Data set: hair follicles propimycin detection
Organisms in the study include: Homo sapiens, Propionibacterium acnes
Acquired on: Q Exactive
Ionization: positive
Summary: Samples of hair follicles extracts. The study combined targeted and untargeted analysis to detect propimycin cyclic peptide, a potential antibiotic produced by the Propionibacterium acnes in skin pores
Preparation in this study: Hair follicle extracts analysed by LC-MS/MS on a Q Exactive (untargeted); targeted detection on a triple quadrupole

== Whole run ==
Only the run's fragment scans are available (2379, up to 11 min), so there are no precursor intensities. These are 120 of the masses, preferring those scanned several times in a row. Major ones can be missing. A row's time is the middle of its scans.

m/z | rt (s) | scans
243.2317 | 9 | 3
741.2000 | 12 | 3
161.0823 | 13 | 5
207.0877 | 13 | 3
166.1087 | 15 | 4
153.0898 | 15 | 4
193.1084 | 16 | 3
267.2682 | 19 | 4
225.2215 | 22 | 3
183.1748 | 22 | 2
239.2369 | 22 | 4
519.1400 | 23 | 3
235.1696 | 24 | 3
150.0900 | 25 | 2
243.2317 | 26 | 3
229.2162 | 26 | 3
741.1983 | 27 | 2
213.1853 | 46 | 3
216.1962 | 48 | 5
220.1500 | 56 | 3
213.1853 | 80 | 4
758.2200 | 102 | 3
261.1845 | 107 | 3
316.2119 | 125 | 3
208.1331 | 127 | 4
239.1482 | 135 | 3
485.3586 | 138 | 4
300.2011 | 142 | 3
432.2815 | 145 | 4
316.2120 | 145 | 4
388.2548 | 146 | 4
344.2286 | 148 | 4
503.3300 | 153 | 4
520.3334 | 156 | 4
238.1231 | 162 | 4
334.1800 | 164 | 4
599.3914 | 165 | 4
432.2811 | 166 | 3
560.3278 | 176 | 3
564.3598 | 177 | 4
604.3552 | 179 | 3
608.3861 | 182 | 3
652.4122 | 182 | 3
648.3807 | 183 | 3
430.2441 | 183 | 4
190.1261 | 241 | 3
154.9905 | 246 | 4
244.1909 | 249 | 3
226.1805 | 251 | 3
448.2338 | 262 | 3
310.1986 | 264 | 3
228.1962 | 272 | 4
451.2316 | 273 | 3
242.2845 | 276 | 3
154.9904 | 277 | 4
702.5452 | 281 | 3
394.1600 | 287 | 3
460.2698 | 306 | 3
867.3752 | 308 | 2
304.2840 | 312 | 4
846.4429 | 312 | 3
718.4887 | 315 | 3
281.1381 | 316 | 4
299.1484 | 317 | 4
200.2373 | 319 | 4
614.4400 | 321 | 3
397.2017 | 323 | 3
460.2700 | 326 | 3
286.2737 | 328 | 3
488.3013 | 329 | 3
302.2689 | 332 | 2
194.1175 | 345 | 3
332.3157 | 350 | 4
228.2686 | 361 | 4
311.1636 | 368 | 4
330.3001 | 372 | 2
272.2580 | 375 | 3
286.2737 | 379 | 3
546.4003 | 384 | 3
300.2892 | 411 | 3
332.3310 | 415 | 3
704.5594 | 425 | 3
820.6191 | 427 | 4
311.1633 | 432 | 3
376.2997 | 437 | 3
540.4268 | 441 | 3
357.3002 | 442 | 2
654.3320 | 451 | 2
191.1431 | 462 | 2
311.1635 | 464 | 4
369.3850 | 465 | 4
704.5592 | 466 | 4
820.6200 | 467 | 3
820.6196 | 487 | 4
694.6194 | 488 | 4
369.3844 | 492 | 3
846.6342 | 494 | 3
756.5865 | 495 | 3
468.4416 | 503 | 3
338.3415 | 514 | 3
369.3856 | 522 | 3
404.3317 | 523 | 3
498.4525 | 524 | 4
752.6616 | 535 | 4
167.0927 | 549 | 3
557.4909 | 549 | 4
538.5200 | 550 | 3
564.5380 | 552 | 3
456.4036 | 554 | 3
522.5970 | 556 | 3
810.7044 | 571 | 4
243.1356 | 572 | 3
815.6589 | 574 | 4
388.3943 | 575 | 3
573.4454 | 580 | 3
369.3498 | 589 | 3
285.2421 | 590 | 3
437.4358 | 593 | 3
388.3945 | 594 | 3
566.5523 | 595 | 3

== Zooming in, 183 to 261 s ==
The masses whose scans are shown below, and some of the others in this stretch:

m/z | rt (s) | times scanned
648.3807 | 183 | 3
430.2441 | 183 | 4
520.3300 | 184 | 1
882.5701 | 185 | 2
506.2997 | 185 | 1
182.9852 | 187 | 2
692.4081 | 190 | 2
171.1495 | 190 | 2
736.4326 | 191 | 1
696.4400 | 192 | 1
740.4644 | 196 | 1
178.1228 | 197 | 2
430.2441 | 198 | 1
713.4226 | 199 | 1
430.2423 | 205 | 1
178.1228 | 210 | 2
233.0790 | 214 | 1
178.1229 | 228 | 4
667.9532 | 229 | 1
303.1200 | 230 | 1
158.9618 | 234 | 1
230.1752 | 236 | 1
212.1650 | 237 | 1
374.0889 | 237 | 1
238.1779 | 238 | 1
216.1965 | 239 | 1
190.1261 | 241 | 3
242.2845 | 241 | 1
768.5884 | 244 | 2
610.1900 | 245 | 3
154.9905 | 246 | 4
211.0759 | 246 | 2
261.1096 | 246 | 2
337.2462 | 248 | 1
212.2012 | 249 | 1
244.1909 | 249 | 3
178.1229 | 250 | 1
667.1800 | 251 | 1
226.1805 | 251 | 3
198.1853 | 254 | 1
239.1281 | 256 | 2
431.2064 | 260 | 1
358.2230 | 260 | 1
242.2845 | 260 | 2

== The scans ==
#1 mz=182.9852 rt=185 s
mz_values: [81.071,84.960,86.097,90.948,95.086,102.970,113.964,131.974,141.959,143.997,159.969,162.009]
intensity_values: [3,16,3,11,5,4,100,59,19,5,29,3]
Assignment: Likely inorganic or metal-containing ion.

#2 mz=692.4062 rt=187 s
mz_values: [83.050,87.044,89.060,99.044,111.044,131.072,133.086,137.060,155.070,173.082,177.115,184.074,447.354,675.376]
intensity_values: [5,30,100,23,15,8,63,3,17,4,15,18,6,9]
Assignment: Assigned product ions: 133.086 C6H13O3+, 89.060 C4H9O2+. Likely formula C30H58O16 ([M+NH4]+, ion C30H62NO16+).

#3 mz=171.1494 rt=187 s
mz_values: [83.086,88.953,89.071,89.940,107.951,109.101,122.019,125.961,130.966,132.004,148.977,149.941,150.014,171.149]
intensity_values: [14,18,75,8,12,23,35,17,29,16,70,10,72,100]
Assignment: Ion formula probably C9H19N2O+. This spectrum alone may not be enough to confirm it. Some main peaks are unassigned, so the spectrum may be mixed.

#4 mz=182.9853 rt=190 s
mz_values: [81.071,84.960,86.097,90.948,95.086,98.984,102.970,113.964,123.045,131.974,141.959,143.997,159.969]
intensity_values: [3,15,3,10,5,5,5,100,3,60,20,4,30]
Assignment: Likely inorganic or metal-containing ion.

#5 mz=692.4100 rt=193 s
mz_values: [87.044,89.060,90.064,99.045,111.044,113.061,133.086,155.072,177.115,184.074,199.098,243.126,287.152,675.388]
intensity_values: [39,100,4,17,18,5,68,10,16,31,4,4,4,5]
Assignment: Small ions: 99.045 C5H7O2+, 89.060 C4H9O2+, 87.044 C4H7O2+. Possible markers: 89.060 (polyethylene glycol unit). Tentative formulas, best first: C30H62NO16+ 0.12.

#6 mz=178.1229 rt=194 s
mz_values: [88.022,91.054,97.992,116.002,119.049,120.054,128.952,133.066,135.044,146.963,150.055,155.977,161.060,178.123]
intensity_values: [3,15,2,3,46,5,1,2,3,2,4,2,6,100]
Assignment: Ion formula C11H16NO+; adduct and structure open.

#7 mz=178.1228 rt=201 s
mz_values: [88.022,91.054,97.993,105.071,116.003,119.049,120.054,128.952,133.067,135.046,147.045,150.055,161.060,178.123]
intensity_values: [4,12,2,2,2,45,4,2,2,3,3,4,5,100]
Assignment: Assigned product ions: 119.049 C8H7O+, 105.071 C8H9+, 91.054 C7H7+. Ion formula C11H16NO+; adduct and structure open.

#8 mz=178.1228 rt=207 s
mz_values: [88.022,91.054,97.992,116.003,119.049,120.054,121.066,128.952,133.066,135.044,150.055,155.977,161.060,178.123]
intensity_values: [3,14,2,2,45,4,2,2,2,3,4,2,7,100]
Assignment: Ion formula C11H16NO+; adduct and structure open.

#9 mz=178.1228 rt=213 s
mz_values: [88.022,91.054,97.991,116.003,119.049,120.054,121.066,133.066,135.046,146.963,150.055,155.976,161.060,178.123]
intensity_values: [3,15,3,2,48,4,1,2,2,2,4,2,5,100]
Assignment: Ion formula C11H16NO+; adduct and structure open.

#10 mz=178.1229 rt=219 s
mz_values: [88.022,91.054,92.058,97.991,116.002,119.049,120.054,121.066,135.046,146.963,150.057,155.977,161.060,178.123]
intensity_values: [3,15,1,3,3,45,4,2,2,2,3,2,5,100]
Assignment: Assigned ions: 119.049 C8H7O+, 91.054 C7H7+. Ion formula C11H16NO+; adduct and structure open.

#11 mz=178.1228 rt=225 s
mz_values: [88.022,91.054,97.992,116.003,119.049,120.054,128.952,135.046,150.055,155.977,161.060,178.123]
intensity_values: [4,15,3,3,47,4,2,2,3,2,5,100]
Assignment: Ion formula C11H16NO+; adduct and structure open.

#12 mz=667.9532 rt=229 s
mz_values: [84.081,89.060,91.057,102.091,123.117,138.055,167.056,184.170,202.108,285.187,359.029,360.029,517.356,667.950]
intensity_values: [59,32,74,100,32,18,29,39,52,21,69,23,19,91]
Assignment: Small ions: 123.117 C9H15+, 89.060 C4H9O2+, 84.081 C5H10N+. Possible markers: 89.060 (polyethylene glycol unit), 84.081 (lysine or pipecolate immonium).

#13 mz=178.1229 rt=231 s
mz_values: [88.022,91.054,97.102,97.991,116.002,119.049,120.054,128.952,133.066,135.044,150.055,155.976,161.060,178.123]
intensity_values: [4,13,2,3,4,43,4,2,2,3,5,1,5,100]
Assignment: Ion formula C11H16NO+; adduct and structure open.

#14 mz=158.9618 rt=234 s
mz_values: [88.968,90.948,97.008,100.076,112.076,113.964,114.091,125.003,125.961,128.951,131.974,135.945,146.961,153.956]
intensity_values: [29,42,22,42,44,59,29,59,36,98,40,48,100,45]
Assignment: Likely salt cluster ion.

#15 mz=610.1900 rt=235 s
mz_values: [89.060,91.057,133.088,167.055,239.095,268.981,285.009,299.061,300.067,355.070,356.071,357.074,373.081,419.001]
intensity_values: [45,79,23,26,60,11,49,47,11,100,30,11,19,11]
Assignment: Likely siloxane background ion.

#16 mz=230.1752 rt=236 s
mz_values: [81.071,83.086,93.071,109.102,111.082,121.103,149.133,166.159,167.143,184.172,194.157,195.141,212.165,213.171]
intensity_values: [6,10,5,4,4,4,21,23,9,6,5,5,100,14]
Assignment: Likely formula C12H23NO3 ([M+H]+, ion C12H24NO3+).
Ranked candidates for C12H23NO3 [M+H]+: 12-amino-12-oxododecanoic acid, NC(=O)CCCCCCCCCCC(=O)O (in silico), p=21%; not listed, p=79%

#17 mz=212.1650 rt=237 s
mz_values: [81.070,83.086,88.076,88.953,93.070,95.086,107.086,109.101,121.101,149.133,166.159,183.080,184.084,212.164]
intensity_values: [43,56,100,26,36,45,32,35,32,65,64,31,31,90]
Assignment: Comes out with scan 16, and together they fit one molecule, C12H23NO3, as [M+H]+ there and [M+H-H2O]+ here. That would make the ion C12H22NO2+.

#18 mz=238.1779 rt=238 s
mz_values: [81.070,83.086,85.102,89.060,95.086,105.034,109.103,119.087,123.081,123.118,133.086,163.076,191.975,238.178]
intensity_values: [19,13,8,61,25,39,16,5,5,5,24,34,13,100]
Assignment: Ion formula C12H25NNaO2+; adduct and structure open. Another ion of the same compound would help confirm this.

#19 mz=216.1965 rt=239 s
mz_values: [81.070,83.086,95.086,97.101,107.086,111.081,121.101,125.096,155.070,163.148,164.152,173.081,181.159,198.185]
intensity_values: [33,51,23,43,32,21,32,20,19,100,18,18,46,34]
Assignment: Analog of 3-hydroxylauric acid (CCCCCCCCCC(O)CC(=O)O); mass difference -0.9840, +HN -O. So [M+H]+ of C12H25NO2. Suggests O replaced by NH (such as acid to amide). The formula is firmer than the structure.

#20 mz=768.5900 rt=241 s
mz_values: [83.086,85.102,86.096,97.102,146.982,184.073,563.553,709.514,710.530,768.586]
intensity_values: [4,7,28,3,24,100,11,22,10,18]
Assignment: Precursor loses C3H9N to 709.514. Small ions: 86.096 C5H12N+, 85.102 C6H13+. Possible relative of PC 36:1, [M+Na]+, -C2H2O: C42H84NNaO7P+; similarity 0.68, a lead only.

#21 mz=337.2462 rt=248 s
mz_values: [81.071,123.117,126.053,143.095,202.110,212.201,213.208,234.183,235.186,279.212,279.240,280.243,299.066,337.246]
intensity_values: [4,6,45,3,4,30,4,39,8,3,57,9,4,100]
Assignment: [M+Na]+ of C17H34N2O3, probably 2-[3-(decanoylamino)propyl-dimethylazaniumyl]acetate, CCCCCCCCCC(=O)NCCC[N+](C)(C)CC(=O)[O-].
Ranked candidates for C17H34N2O3 [M+Na]+: 2-[3-(decanoylamino)propyl-dimethylazaniumyl]acetate, CCCCCCCCCC(=O)NCCC[N+](C)(C)CC(=O)[O-], p=71%; not listed, p=29%

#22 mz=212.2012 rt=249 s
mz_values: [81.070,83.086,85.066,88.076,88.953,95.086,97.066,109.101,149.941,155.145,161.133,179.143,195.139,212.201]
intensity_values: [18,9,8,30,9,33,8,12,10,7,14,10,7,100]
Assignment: Assigned product ions: 95.086 C7H11+, 88.076 C4H10NO+. Ion formula C13H26NO+; adduct and structure open.

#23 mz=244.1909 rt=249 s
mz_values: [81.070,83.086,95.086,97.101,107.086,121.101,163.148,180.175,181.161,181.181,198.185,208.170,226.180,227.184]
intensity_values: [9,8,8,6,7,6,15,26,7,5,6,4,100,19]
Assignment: Likely formula C13H25NO3 ([M+H]+, ion C13H26NO3+).
Ranked candidates for C13H25NO3 [M+H]+: 13-amino-13-oxotridecanoic acid, NC(=O)CCCCCCCCCCCC(=O)O (in silico), p=21%; not listed, p=79%

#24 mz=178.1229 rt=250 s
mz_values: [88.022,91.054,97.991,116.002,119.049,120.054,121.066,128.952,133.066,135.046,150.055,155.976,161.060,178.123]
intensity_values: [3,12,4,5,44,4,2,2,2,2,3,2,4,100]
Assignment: Ion formula C11H16NO+; adduct and structure open.

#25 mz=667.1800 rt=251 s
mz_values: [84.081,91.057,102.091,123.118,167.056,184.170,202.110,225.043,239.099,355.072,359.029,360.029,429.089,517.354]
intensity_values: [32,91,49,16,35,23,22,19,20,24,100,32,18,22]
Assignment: Likely siloxane background ion.

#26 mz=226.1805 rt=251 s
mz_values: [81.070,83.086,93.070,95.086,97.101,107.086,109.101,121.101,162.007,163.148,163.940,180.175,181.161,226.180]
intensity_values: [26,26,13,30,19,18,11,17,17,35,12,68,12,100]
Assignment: Appears at about the same time as scan 23, and the two masses fit one molecule, C13H25NO3, as [M+H]+ there and [M+H-H2O]+ here. The ion is then C13H24NO2+.

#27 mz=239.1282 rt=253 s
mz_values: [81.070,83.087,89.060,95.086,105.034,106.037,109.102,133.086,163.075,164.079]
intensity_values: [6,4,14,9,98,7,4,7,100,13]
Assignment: Fragments: 163.075 C10H11O2+, 105.034 C7H5O+, 89.060 C4H9O2+. Likely formula C13H18O4 ([M+H]+, ion C13H19O4+).
Ranked candidates for C13H18O4 [M+H]+: 2-[2-(2-methoxyethoxy)ethoxy]-1-phenylethanone, COCCOCCOCC(=O)c1ccccc1, p=14%; 1-(2-hydroxypropoxy)propan-2-yl benzoate, CC(O)COCC(C)OC(=O)c1ccccc1, p=9%; not listed, p=77%

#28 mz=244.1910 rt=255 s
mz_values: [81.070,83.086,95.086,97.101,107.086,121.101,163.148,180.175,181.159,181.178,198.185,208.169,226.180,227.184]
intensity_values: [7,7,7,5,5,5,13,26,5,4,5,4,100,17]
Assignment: Likely formula C13H25NO3 ([M+H]+, ion C13H26NO3+). Class: Fatty Acyls.
Ranked candidates for C13H25NO3 [M+H]+: 13-amino-13-oxotridecanoic acid, NC(=O)CCCCCCCCCCCC(=O)O (in silico), p=21%; not listed, p=79%

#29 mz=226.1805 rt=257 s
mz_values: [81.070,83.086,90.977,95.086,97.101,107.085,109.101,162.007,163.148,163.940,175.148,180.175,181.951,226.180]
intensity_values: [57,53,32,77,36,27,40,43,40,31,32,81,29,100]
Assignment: Comes out with scan 23, and the two masses fit one molecule, C13H25NO3, as [M+H]+ there and [M+H-H2O]+ here. So this ion is probably C13H24NO2+.
Ranked candidates: 13-amino-13-oxotridecanoic acid, NC(=O)CCCCCCCCCCCC(=O)O as [M+H-H2O]+ (in silico), p=9%; azacyclotetradecane-2,14-dione, O=C1CCCCCCCCCCCC(=O)N1 as [M+H]+, p=3%; 12-(methylamino)-12-oxododecanoic acid, CNC(=O)CCCCCCCCCCC(=O)O as [M+H-H2O]+, p=3%; not listed, p=85%

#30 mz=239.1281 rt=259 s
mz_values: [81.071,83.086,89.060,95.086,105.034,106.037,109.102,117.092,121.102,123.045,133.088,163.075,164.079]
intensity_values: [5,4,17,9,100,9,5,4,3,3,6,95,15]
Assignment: Likely formula C13H18O4 ([M+H]+, ion C13H19O4+).
Ranked candidates for C13H18O4 [M+H]+: 2-[2-(2-methoxyethoxy)ethoxy]-1-phenylethanone, COCCOCCOCC(=O)c1ccccc1, p=14%; 1-(2-hydroxypropoxy)propan-2-yl benzoate, CC(O)COCC(C)OC(=O)c1ccccc1, p=9%; not listed, p=77%

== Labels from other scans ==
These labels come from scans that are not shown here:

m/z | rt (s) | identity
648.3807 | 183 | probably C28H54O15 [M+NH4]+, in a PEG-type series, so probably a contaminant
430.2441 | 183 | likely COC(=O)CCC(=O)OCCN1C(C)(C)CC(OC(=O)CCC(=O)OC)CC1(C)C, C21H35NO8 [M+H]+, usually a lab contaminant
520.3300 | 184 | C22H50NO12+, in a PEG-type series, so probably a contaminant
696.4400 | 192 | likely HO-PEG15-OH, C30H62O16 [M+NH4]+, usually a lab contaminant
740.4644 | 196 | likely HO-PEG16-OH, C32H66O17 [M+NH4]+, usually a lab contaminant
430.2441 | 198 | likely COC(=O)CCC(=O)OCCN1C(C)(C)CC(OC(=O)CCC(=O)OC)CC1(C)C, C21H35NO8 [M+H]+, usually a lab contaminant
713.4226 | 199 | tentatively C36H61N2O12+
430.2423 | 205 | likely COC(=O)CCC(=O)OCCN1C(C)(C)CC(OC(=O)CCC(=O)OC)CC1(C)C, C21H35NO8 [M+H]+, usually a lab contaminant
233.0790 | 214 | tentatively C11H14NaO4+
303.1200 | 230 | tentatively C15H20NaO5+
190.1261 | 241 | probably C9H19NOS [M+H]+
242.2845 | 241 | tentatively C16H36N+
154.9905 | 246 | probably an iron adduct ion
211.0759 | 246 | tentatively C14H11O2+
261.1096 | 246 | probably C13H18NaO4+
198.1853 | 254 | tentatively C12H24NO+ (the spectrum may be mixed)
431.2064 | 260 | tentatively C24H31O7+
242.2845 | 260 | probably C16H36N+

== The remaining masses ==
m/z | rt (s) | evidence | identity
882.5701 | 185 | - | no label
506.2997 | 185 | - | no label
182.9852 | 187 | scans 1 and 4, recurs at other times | probably an inorganic or metal-containing ion (perhaps background, or a peak's tail)
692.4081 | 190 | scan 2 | probably C30H58O16 [M+NH4]+, in a PEG-type series, so probably a contaminant
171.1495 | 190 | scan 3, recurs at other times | tentatively C9H19N2O+ (the spectrum may be mixed) (perhaps background, or a peak's tail)
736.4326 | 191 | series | likely an ethoxylated polymer, in a series with steps of C2H4O
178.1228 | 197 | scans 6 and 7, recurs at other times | C11H16NO+ (perhaps background, or a peak's tail)
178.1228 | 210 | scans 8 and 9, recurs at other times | C11H16NO+ (perhaps background, or a peak's tail)
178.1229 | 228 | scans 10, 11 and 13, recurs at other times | C11H16NO+ (perhaps background, or a peak's tail)
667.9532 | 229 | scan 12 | no label
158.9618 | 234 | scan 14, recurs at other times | probably a salt cluster ion (perhaps background, or a peak's tail)
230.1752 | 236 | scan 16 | probably C12H23NO3 [M+H]+
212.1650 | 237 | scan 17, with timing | probably [M+H-H2O]+ of the molecule that gives 230.1752 (C12H23NO3)
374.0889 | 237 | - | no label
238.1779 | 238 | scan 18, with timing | probably [M+Na]+ of the molecule that gives 216.1965 (C12H25NO2)
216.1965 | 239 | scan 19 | probably C12H25NO2 [M+H]+
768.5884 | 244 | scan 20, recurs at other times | no label (perhaps background, or a peak's tail)
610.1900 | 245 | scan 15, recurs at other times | probably a siloxane background ion (perhaps background, or a peak's tail)
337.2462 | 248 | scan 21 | likely 2-[3-(decanoylamino)propyl-dimethylazaniumyl]acetate, C17H34N2O3 [M+Na]+, usually a lab contaminant
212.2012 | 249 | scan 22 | C13H26NO+
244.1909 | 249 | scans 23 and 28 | probably C13H25NO3 [M+H]+
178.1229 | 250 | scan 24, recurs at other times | C11H16NO+ (perhaps background, or a peak's tail)
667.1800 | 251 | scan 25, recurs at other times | probably a siloxane background ion (perhaps background, or a peak's tail)
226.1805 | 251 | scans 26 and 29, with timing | probably [M+H-H2O]+ of the molecule that gives 244.1909 (C13H25NO3)
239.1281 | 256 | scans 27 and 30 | probably C13H18O4 [M+H]+
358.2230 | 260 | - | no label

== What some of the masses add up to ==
- At 236 s, 2 masses probably come from one molecule, C12H23NO3: 230.1752 [M+H]+ and 212.1650 [M+H-H2O]+.
- At 239 s, 2 masses probably come from one molecule, C12H25NO2: 216.1965 [M+H]+ and 238.1779 [M+Na]+.
- At 249 s, 2 masses probably come from one molecule, C13H25NO3: 244.1909 [M+H]+ and 226.1805 [M+H-H2O]+.